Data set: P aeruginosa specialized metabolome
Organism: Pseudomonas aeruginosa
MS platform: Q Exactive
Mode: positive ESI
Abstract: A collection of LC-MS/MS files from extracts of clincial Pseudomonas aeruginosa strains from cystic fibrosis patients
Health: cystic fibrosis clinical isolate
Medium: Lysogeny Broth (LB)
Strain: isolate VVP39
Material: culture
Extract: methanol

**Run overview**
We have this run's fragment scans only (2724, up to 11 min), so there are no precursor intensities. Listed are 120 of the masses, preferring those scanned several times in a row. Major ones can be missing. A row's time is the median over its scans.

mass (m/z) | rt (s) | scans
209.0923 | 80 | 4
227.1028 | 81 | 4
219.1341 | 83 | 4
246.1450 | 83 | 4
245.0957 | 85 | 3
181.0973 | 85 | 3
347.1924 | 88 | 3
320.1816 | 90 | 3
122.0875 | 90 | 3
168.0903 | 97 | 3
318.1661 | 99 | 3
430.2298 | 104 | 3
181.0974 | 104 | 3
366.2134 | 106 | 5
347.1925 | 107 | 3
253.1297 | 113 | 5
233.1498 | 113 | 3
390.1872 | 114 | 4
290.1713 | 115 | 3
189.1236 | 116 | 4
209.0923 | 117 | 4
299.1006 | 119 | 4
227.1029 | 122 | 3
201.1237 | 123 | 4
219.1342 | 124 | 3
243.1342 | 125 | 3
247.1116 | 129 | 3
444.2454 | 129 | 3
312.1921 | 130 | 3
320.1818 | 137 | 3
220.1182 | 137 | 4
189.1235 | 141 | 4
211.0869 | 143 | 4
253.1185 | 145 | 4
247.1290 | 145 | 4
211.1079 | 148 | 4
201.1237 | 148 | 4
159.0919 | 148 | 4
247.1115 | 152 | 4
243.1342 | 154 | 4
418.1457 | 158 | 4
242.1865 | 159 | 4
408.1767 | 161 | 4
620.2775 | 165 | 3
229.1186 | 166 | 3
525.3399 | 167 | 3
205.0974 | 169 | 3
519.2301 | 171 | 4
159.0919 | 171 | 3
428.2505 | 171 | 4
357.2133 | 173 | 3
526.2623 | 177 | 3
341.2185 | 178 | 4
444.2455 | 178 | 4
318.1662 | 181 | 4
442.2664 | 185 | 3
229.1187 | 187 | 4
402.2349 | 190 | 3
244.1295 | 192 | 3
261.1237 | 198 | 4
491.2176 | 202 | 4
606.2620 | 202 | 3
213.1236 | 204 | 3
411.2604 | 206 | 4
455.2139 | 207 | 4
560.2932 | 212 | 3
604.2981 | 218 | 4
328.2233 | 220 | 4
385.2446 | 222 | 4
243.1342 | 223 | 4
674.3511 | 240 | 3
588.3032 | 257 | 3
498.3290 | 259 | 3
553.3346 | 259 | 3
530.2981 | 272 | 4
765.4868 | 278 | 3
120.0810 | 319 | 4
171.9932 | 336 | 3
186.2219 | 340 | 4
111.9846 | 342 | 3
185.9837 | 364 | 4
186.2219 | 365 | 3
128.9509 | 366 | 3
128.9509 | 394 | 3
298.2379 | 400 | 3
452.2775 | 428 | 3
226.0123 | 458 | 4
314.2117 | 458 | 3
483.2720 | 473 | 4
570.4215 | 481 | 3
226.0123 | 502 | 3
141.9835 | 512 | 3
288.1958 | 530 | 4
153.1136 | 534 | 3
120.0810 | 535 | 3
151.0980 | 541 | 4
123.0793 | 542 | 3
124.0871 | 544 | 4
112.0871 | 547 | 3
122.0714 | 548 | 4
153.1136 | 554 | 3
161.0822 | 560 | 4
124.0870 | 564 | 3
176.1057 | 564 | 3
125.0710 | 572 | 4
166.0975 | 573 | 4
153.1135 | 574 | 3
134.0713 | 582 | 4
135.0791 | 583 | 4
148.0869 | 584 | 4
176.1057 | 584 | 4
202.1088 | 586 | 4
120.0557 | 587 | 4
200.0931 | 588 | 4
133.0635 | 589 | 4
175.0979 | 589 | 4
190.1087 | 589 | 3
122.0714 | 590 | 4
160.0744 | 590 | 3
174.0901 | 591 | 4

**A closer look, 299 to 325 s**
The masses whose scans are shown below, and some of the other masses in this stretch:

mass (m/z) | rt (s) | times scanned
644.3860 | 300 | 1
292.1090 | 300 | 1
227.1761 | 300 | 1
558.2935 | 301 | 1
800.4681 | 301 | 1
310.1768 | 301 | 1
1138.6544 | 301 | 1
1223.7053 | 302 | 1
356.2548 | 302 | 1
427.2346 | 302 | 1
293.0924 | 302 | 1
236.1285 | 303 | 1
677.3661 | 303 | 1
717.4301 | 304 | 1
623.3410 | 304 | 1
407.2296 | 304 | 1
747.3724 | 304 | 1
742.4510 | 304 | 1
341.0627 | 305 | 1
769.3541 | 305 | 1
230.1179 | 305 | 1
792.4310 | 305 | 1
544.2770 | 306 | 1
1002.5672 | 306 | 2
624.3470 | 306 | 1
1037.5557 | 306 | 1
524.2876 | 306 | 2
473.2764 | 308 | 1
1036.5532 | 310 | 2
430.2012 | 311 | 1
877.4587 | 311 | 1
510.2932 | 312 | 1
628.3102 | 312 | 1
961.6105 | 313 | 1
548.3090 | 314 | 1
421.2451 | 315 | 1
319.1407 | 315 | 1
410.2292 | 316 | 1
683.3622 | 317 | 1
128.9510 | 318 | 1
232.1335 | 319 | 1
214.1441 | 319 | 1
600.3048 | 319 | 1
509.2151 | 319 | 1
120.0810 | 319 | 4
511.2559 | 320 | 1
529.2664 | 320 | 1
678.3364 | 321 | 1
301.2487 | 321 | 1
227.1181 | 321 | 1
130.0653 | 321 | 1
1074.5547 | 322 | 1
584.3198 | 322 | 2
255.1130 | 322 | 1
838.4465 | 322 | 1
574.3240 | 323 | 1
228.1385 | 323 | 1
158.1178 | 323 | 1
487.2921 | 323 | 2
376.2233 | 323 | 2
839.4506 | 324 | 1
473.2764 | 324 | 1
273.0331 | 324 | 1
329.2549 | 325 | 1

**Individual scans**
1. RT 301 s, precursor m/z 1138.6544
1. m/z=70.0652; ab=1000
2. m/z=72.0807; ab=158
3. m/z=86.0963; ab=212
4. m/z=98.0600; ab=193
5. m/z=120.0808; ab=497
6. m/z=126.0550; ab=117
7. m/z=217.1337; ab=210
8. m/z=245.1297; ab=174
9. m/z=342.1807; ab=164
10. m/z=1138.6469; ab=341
Low-mass fragments fit 120.0808 C8H10N+, 98.0600 C5H8NO+, 86.0963 C5H12N+, 72.0807 C4H10N+, 70.0652 C4H8N+. Formula: undetermined. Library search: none.

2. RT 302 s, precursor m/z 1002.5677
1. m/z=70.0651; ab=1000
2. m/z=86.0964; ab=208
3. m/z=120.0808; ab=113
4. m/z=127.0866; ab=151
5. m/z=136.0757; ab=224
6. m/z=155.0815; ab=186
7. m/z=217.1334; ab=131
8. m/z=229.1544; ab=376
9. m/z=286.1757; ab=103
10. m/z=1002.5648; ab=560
Assigned product ions: 229.1544 C11H21N2O3+, 70.0651 C4H8N+. Ion formula probably C52H76N9O11+.

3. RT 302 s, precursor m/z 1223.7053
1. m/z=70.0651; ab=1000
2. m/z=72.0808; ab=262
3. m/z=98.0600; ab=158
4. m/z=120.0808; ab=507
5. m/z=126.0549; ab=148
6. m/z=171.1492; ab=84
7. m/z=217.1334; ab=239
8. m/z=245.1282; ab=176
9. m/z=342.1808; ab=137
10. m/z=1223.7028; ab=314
Fragment formulas: 120.0808 C8H10N+, 72.0808 C4H10N+, 70.0651 C4H8N+. Ion formula probably C60H95N12O15+.

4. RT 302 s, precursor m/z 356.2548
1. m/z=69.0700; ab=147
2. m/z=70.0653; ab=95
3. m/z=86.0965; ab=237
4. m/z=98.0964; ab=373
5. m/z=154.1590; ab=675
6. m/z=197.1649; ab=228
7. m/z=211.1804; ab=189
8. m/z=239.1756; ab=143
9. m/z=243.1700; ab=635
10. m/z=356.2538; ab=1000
Assigned product ions: 243.1700 C12H23N2O3+, 154.1590 C10H20N+, 98.0964 C6H12N+. C18H34N3O4+; most likely C18H33N3O4 as [M+H]+. No structure assigned.

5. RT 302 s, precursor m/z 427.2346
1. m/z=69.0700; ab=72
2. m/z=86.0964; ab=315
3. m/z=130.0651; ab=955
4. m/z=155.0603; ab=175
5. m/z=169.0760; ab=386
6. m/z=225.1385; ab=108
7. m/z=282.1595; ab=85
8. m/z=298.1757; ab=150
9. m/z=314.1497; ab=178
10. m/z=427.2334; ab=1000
Assigned ions: 314.1497 C17H20N3O3+, 298.1757 C14H24N3O4+, 169.0760 C11H9N2+, 155.0603 C10H7N2+, 130.0651 C9H8N+, 86.0964 C5H12N+. Ion formula probably C23H31N4O4+.

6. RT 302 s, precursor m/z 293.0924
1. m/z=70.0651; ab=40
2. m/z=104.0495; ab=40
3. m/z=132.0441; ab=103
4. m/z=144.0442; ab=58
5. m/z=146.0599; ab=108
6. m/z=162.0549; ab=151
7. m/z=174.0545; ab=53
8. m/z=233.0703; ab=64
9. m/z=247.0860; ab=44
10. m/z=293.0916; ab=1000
Peaks explained: 162.0549 C9H8NO2+, 146.0599 C9H8NO+. C17H13N2O3+; most likely C17H12N2O3 as [M+H]+. No structure assigned.
Structure candidates for C17H12N2O3 [M+H]+, most likely first: O=C1C2ON=C(c3ccccc3)C2C(=O)N1c1ccccc1: 8%; 3-(1,2-benzoxazol-3-yl)-1-phenylpyrrolidine-2,5-dione, O=C1CC(c2noc3ccccc23)C(=O)N1c1ccccc1: 7%; O=C1CC2(O)c3ccccc3N3C(=O)c4ccccc4N1C32: 4%; O=C1C2C3ON(c4ccccc43)C2C(=O)N1c1ccccc1: 3%; none of these: 78%

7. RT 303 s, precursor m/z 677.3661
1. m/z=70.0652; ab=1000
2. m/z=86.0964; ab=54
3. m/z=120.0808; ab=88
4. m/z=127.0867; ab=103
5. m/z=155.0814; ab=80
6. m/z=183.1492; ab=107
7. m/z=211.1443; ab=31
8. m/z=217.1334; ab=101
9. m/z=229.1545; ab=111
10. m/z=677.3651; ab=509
Fragments: 229.1545 C11H21N2O3+, 217.1334 C13H17N2O+, 183.1492 C10H19N2O+, 127.0867 C6H11N2O+, 120.0808 C8H10N+, 70.0652 C4H8N+. The ion is C36H49N6O7+.

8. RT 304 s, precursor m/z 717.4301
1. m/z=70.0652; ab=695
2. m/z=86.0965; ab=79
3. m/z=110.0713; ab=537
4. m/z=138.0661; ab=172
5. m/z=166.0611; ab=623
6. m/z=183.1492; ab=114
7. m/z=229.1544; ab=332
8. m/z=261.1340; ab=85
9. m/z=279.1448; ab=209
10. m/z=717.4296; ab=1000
Assigned product ions: 229.1544 C11H21N2O3+, 166.0611 C7H8N3O2+, 110.0713 C5H8N3+, 70.0652 C4H8N+. C35H57N8O8+; most likely C35H56N8O8 as [M+H]+. No structure assigned.

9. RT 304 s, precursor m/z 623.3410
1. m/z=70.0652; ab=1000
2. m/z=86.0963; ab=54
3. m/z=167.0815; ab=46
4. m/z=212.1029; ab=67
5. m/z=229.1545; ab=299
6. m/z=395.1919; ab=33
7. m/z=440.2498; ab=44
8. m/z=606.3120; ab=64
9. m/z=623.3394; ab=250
Fragment formulas: 229.1545 C11H21N2O3+, 212.1029 C9H14N3O3+, 70.0652 C4H8N+. C29H47N6O9+; most likely C29H46N6O9 as [M+H]+. No structure assigned.

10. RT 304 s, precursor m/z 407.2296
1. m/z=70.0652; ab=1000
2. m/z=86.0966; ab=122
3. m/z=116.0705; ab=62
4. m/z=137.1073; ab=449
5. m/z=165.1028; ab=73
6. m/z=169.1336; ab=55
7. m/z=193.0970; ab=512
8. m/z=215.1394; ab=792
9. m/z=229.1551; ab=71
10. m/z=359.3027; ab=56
Peaks explained: 215.1394 C10H19N2O3+, 193.0970 C10H13N2O2+, 165.1028 C9H13N2O+, 137.1073 C8H13N2+, 86.0966 C5H12N+, 70.0652 C4H8N+. C20H31N4O5+; most likely C20H30N4O5 as [M+H]+. No structure assigned.

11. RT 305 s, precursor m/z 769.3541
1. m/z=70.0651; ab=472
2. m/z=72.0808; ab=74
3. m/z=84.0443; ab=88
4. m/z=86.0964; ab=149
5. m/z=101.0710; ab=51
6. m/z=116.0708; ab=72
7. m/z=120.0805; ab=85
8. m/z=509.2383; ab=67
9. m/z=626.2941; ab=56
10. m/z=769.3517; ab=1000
C39H50N6NaO9+; most likely C39H50N6O9 as [M+Na]+. No structure assigned. Likely class: Polypeptides. A better scan would help confirm this.

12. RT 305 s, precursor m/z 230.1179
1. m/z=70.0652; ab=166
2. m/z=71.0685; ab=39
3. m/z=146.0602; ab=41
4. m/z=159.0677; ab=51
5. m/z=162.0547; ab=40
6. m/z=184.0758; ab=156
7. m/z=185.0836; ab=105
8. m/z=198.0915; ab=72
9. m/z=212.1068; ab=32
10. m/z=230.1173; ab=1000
Assigned product ions: 198.0915 C13H12NO+, 184.0758 C12H10NO+, 146.0602 C9H8NO+, 70.0652 C4H8N+. Ion C14H16NO2+; neutral C14H15NO2, RDBE 8; structure open.

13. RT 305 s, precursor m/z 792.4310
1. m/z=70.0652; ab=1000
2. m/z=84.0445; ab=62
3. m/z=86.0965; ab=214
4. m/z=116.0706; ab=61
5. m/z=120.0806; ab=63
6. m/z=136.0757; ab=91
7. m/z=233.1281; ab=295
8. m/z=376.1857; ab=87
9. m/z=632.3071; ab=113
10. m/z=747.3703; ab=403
Low-mass fragments fit 136.0757 C8H10NO+, 120.0806 C8H10N+, 86.0965 C5H12N+, 84.0445 C4H6NO+, 70.0652 C4H8N+. Formula: undetermined. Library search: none.

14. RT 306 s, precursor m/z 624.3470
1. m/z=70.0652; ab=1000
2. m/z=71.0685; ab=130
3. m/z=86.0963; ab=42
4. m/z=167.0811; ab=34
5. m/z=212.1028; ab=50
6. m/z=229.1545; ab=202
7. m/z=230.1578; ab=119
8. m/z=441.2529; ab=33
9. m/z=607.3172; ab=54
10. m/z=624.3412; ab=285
Low-mass fragments fit 70.0652 C4H8N+. Ranked ion formulas (unconfirmed): C35H50N3O5S+, score 0.23. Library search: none.

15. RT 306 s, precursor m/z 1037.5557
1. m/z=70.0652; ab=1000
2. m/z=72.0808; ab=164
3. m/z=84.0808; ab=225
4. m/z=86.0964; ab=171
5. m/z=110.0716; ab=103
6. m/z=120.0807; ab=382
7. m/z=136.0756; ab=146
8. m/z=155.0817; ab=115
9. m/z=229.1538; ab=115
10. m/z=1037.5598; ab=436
Low-mass fragments fit 120.0807 C8H10N+, 86.0964 C5H12N+, 84.0808 C5H10N+, 72.0808 C4H10N+, 70.0652 C4H8N+. Formula: undetermined. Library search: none.

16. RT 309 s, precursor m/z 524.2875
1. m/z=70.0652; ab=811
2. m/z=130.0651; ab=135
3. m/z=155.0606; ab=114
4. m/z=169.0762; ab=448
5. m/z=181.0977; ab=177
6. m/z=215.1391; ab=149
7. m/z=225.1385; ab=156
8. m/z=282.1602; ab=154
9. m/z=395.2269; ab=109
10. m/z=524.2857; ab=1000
Low-mass fragments fit 155.0606 C10H7N2+, 130.0651 C9H8N+, 70.0652 C4H8N+. Formula: undetermined. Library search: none.

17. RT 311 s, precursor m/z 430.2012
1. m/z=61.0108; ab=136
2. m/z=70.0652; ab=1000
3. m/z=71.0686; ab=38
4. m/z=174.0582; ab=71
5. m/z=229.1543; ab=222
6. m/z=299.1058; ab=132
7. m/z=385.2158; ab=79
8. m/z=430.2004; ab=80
Peaks explained: 229.1543 C11H21N2O3+, 70.0652 C4H8N+, 61.0108 C2H5S+. C19H32N3O6S+; most likely C19H31N3O6S as [M+H]+. No structure assigned.

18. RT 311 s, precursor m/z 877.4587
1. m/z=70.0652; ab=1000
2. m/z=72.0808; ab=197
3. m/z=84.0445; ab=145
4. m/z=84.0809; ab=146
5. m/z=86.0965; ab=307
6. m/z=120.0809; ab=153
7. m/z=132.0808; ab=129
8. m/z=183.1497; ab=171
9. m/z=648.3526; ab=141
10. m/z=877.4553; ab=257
Peaks explained: 183.1497 C10H19N2O+, 86.0965 C5H12N+, 72.0808 C4H10N+, 70.0652 C4H8N+. Ion formula probably C47H65N4O12+.

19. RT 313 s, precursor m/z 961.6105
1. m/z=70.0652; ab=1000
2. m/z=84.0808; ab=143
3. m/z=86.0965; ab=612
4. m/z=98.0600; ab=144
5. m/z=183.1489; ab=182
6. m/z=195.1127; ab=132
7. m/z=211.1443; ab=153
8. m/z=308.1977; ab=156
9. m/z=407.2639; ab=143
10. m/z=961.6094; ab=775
Low-mass fragments fit 98.0600 C5H8NO+, 86.0965 C5H12N+, 84.0808 C5H10N+, 70.0652 C4H8N+. Formula: undetermined. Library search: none.

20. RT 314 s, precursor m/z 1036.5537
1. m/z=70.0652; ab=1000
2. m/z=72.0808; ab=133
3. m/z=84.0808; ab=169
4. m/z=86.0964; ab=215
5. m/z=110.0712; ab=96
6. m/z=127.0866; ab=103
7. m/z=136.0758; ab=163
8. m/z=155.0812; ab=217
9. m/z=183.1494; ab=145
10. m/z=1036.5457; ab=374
Low-mass fragments fit 155.0812 C7H11N2O2+, 136.0758 C8H10NO+, 86.0964 C5H12N+, 84.0808 C5H10N+, 70.0652 C4H8N+. Formula: undetermined. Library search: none.

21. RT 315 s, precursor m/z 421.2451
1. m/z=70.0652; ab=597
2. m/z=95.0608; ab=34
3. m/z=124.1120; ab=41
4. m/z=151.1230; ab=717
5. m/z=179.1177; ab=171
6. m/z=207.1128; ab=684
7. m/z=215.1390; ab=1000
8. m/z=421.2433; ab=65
Fragment formulas: 215.1390 C10H19N2O3+, 207.1128 C11H15N2O2+, 151.1230 C9H15N2+, 70.0652 C4H8N+. C21H33N4O5+; most likely C21H32N4O5 as [M+H]+. No structure assigned.

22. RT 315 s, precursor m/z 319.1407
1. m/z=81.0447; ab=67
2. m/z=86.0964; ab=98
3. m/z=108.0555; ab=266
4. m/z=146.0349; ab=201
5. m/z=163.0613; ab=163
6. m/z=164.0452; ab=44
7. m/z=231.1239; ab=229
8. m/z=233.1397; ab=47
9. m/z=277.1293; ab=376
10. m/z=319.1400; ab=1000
Precursor loses C2H2O to 277.1293, C3H2O3 to 233.1397. Fragments: 277.1293 C13H17N4O3+, 231.1239 C12H15N4O+, 108.0555 C5H6N3+. C15H19N4O4+; most likely C15H18N4O4 as [M+H]+. No structure assigned.

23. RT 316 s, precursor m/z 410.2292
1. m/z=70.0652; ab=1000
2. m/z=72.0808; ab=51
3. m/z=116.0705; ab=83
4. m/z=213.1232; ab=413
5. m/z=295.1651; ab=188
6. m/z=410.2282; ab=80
Peaks explained: 213.1232 C10H17N2O3+, 70.0652 C4H8N+. C20H32N3O6+; most likely C20H31N3O6 as [M+H]+. No structure assigned. Likely class: Carboxylic acids and derivatives.
Structure candidates for C20H31N3O6 [M+H]+, most likely first: CC(C)(C)OC(=O)N1CCCC1C(=O)N1CCCC1C(=O)N1CCCC1C(=O)O: 10%; CC(C)C(=O)C(=O)NC(C(=O)N1CCCC1C(=O)N1CCCC1C(=O)O)C(C)C (in silico): 6%; none of these: 84%

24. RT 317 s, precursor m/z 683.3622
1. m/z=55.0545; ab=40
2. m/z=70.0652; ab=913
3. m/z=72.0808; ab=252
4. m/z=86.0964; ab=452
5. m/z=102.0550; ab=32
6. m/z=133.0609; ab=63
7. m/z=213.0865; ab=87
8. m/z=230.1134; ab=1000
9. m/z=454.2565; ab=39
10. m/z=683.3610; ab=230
Fragments: 230.1134 C9H16N3O4+, 86.0964 C5H12N+, 70.0652 C4H8N+. C31H51N6O11+; most likely C31H50N6O11 as [M+H]+. No structure assigned.

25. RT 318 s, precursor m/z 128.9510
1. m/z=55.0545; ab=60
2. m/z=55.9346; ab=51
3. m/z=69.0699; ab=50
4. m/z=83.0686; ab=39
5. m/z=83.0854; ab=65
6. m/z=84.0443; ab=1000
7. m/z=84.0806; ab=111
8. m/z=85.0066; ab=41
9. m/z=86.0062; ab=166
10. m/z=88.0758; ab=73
Formula: undetermined. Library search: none.

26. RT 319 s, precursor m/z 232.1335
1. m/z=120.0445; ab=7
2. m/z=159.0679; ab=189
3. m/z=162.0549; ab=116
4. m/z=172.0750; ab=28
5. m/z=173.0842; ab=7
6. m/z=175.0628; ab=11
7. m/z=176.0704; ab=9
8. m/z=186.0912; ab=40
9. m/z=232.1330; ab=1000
Precursor loses C2H6O to 186.0912. Assigned product ions: 186.0912 C12H12NO+, 162.0549 C9H8NO2+. [M+H]+ of C14H17NO2; best candidate, uncertain: 1-hydroxy-2-pentylquinolin-4-one, CCCCCc1cc(=O)c2ccccc2n1O.
Structure candidates for C14H17NO2 [M+H]+, most likely first: 1-hydroxy-2-pentylquinolin-4-one, CCCCCc1cc(=O)c2ccccc2n1O: 51%; none of these: 49%

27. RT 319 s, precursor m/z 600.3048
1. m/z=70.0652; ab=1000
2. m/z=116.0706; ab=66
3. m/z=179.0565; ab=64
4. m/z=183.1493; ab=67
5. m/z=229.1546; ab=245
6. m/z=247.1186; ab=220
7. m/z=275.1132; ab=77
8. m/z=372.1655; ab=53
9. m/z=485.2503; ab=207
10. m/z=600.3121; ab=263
Low-mass fragments fit 116.0706 C5H10NO2+, 70.0652 C4H8N+. Formula: undetermined. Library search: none.

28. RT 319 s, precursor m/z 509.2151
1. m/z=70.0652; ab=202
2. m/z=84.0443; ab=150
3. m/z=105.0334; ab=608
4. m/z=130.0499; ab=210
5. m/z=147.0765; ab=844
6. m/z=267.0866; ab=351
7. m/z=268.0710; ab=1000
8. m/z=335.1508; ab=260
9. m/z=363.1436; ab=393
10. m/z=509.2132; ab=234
Assigned product ions: 268.0710 C14H10N3O3+, 267.0866 C13H15O6+, 147.0765 C5H11N2O3+, 105.0334 C7H5O+. Ion formula probably C25H29N6O6+.
Structure candidates for C25H28N6O6 [M+H]+, most likely first: CCC(C)C(NC(=O)c1cccc2nc3c(C(N)=O)cccc3nc12)C(=O)NC(CCC(N)=O)C(=O)O (in silico): 20%; none of these: 80%

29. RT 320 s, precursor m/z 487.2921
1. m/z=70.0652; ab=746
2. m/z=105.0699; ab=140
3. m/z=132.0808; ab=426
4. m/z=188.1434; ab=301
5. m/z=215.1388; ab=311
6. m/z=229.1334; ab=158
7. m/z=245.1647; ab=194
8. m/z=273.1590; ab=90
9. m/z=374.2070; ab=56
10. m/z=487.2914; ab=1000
Ranked ion formulas (unconfirmed): C26H39N4O5+, score 0.71. If right, neutral C26H38N4O5, [M+H]+. If C26H39N4O5+: fragment formulas: 215.1388 C10H19N2O3+, 188.1434 C13H18N+, 132.0808 C9H10N+, 70.0652 C4H8N+. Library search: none.

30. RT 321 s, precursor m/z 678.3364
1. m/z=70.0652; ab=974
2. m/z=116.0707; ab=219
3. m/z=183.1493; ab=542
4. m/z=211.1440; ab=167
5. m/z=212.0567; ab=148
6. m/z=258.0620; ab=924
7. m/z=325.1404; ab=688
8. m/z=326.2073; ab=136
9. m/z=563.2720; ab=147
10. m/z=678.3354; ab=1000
Low-mass fragments fit 116.0707 C5H10NO2+, 70.0652 C4H8N+. Formula: undetermined. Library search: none.

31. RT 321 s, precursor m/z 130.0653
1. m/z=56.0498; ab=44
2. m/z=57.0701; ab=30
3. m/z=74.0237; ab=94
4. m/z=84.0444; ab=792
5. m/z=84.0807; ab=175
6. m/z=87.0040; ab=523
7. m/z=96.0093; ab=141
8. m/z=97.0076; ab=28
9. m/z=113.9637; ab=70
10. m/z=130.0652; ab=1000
The ion is C9H8N+. Possibly formed in the source. Much of the strong signal is not assigned to this ion.

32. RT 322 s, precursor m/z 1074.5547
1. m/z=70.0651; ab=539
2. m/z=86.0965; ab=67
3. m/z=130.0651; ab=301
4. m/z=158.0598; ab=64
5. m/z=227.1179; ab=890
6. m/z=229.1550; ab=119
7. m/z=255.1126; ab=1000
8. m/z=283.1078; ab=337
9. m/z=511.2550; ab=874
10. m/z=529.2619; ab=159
Low-mass fragments fit 130.0651 C9H8N+, 86.0965 C5H12N+, 70.0651 C4H8N+. Formula: undetermined. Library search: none.

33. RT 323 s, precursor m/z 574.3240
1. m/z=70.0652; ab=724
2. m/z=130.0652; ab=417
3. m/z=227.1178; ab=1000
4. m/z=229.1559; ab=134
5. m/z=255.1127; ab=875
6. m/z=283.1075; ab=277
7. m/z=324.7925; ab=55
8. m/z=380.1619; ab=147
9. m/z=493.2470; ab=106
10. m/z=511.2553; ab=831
Low-mass fragments fit 130.0652 C9H8N+, 70.0652 C4H8N+. Formula: undetermined. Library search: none.

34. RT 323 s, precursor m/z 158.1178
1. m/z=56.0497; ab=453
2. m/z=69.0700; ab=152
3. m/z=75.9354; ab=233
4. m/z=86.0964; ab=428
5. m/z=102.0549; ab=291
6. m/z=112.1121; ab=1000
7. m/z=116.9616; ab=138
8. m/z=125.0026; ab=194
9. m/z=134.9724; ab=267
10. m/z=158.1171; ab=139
Precursor loses CH2O2 to 112.1121, C4H8 to 102.0549. Peaks explained: 112.1121 C7H14N+, 102.0549 C4H8NO2+, 86.0964 C5H12N+, 56.0497 C3H6N+. C8H16NO2+; most likely C8H15NO2 as [M+H]+. No structure assigned.
Structure candidates for C8H15NO2 [M+H]+, most likely first: 2-(ethenylamino)-4-methylpentanoic acid, C=CNC(CC(C)C)C(=O)O: 12%; 2-methyl-4-(2-methylpropyl)-1,3-oxazolidin-5-one, CC(C)CC1NC(C)OC1=O: 4%; none of these: 84%

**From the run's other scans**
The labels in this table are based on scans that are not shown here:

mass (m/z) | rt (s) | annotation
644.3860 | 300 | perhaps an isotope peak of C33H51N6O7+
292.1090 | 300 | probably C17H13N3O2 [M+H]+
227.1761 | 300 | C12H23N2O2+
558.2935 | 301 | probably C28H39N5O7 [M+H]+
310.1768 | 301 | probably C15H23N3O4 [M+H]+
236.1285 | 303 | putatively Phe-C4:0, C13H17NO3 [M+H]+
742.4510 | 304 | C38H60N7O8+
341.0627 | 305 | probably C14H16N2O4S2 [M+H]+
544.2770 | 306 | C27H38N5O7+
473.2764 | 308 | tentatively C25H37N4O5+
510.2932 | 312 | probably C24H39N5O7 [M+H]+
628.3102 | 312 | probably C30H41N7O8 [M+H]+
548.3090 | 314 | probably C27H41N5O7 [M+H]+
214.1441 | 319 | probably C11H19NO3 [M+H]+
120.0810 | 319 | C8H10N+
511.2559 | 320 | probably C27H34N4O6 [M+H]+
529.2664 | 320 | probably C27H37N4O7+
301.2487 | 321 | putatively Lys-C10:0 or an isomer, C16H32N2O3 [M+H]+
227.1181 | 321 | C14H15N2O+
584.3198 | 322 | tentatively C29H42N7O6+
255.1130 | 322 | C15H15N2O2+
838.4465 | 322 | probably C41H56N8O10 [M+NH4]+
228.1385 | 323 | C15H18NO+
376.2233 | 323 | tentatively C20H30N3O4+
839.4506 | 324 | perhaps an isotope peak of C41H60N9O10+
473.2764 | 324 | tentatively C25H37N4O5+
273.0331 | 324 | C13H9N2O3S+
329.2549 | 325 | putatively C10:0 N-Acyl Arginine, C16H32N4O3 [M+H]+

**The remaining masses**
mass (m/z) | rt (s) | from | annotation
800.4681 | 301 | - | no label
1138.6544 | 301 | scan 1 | no label
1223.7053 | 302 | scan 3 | tentatively C60H95N12O15+
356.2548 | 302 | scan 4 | probably C18H33N3O4 [M+H]+
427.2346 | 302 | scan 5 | tentatively C23H31N4O4+
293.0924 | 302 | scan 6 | probably C17H12N2O3 [M+H]+
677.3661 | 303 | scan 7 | C36H49N6O7+
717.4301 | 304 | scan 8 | probably C35H56N8O8 [M+H]+
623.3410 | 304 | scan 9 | probably C29H46N6O9 [M+H]+
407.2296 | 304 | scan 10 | probably C20H30N4O5 [M+H]+
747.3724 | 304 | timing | probably [M+H]+ of the molecule that gives 769.3541 (C39H50N6O9)
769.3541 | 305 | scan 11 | probably C39H50N6O9 [M+Na]+
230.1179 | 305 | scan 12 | C14H16NO2+
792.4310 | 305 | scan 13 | no label
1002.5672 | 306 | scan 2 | tentatively C52H76N9O11+
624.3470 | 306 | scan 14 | no label
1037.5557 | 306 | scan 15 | no label
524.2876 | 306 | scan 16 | no label
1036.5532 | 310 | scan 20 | no label
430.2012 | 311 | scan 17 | probably C19H31N3O6S [M+H]+
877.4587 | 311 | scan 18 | tentatively C47H65N4O12+
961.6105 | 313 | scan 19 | no label
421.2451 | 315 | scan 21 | probably C21H32N4O5 [M+H]+
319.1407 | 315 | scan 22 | probably C15H18N4O4 [M+H]+
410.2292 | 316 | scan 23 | probably C20H31N3O6 [M+H]+
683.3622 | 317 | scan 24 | probably C31H50N6O11 [M+H]+
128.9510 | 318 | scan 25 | no label
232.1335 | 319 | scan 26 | tentatively 1-hydroxy-2-pentylquinolin-4-one, C14H17NO2 [M+H]+
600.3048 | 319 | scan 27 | no label
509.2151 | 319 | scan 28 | tentatively C25H29N6O6+
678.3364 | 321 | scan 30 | no label
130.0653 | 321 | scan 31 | probably C9H8N+ (the spectrum may be mixed)
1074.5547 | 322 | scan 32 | no label
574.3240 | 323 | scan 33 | no label
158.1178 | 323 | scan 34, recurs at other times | probably C8H15NO2 [M+H]+ (perhaps background, or a peak's tail)
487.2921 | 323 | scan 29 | no label

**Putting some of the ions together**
- At 305 s, 2 masses probably come from one molecule, C39H50N6O9: 769.3541 [M+Na]+ and 747.3724 [M+H]+.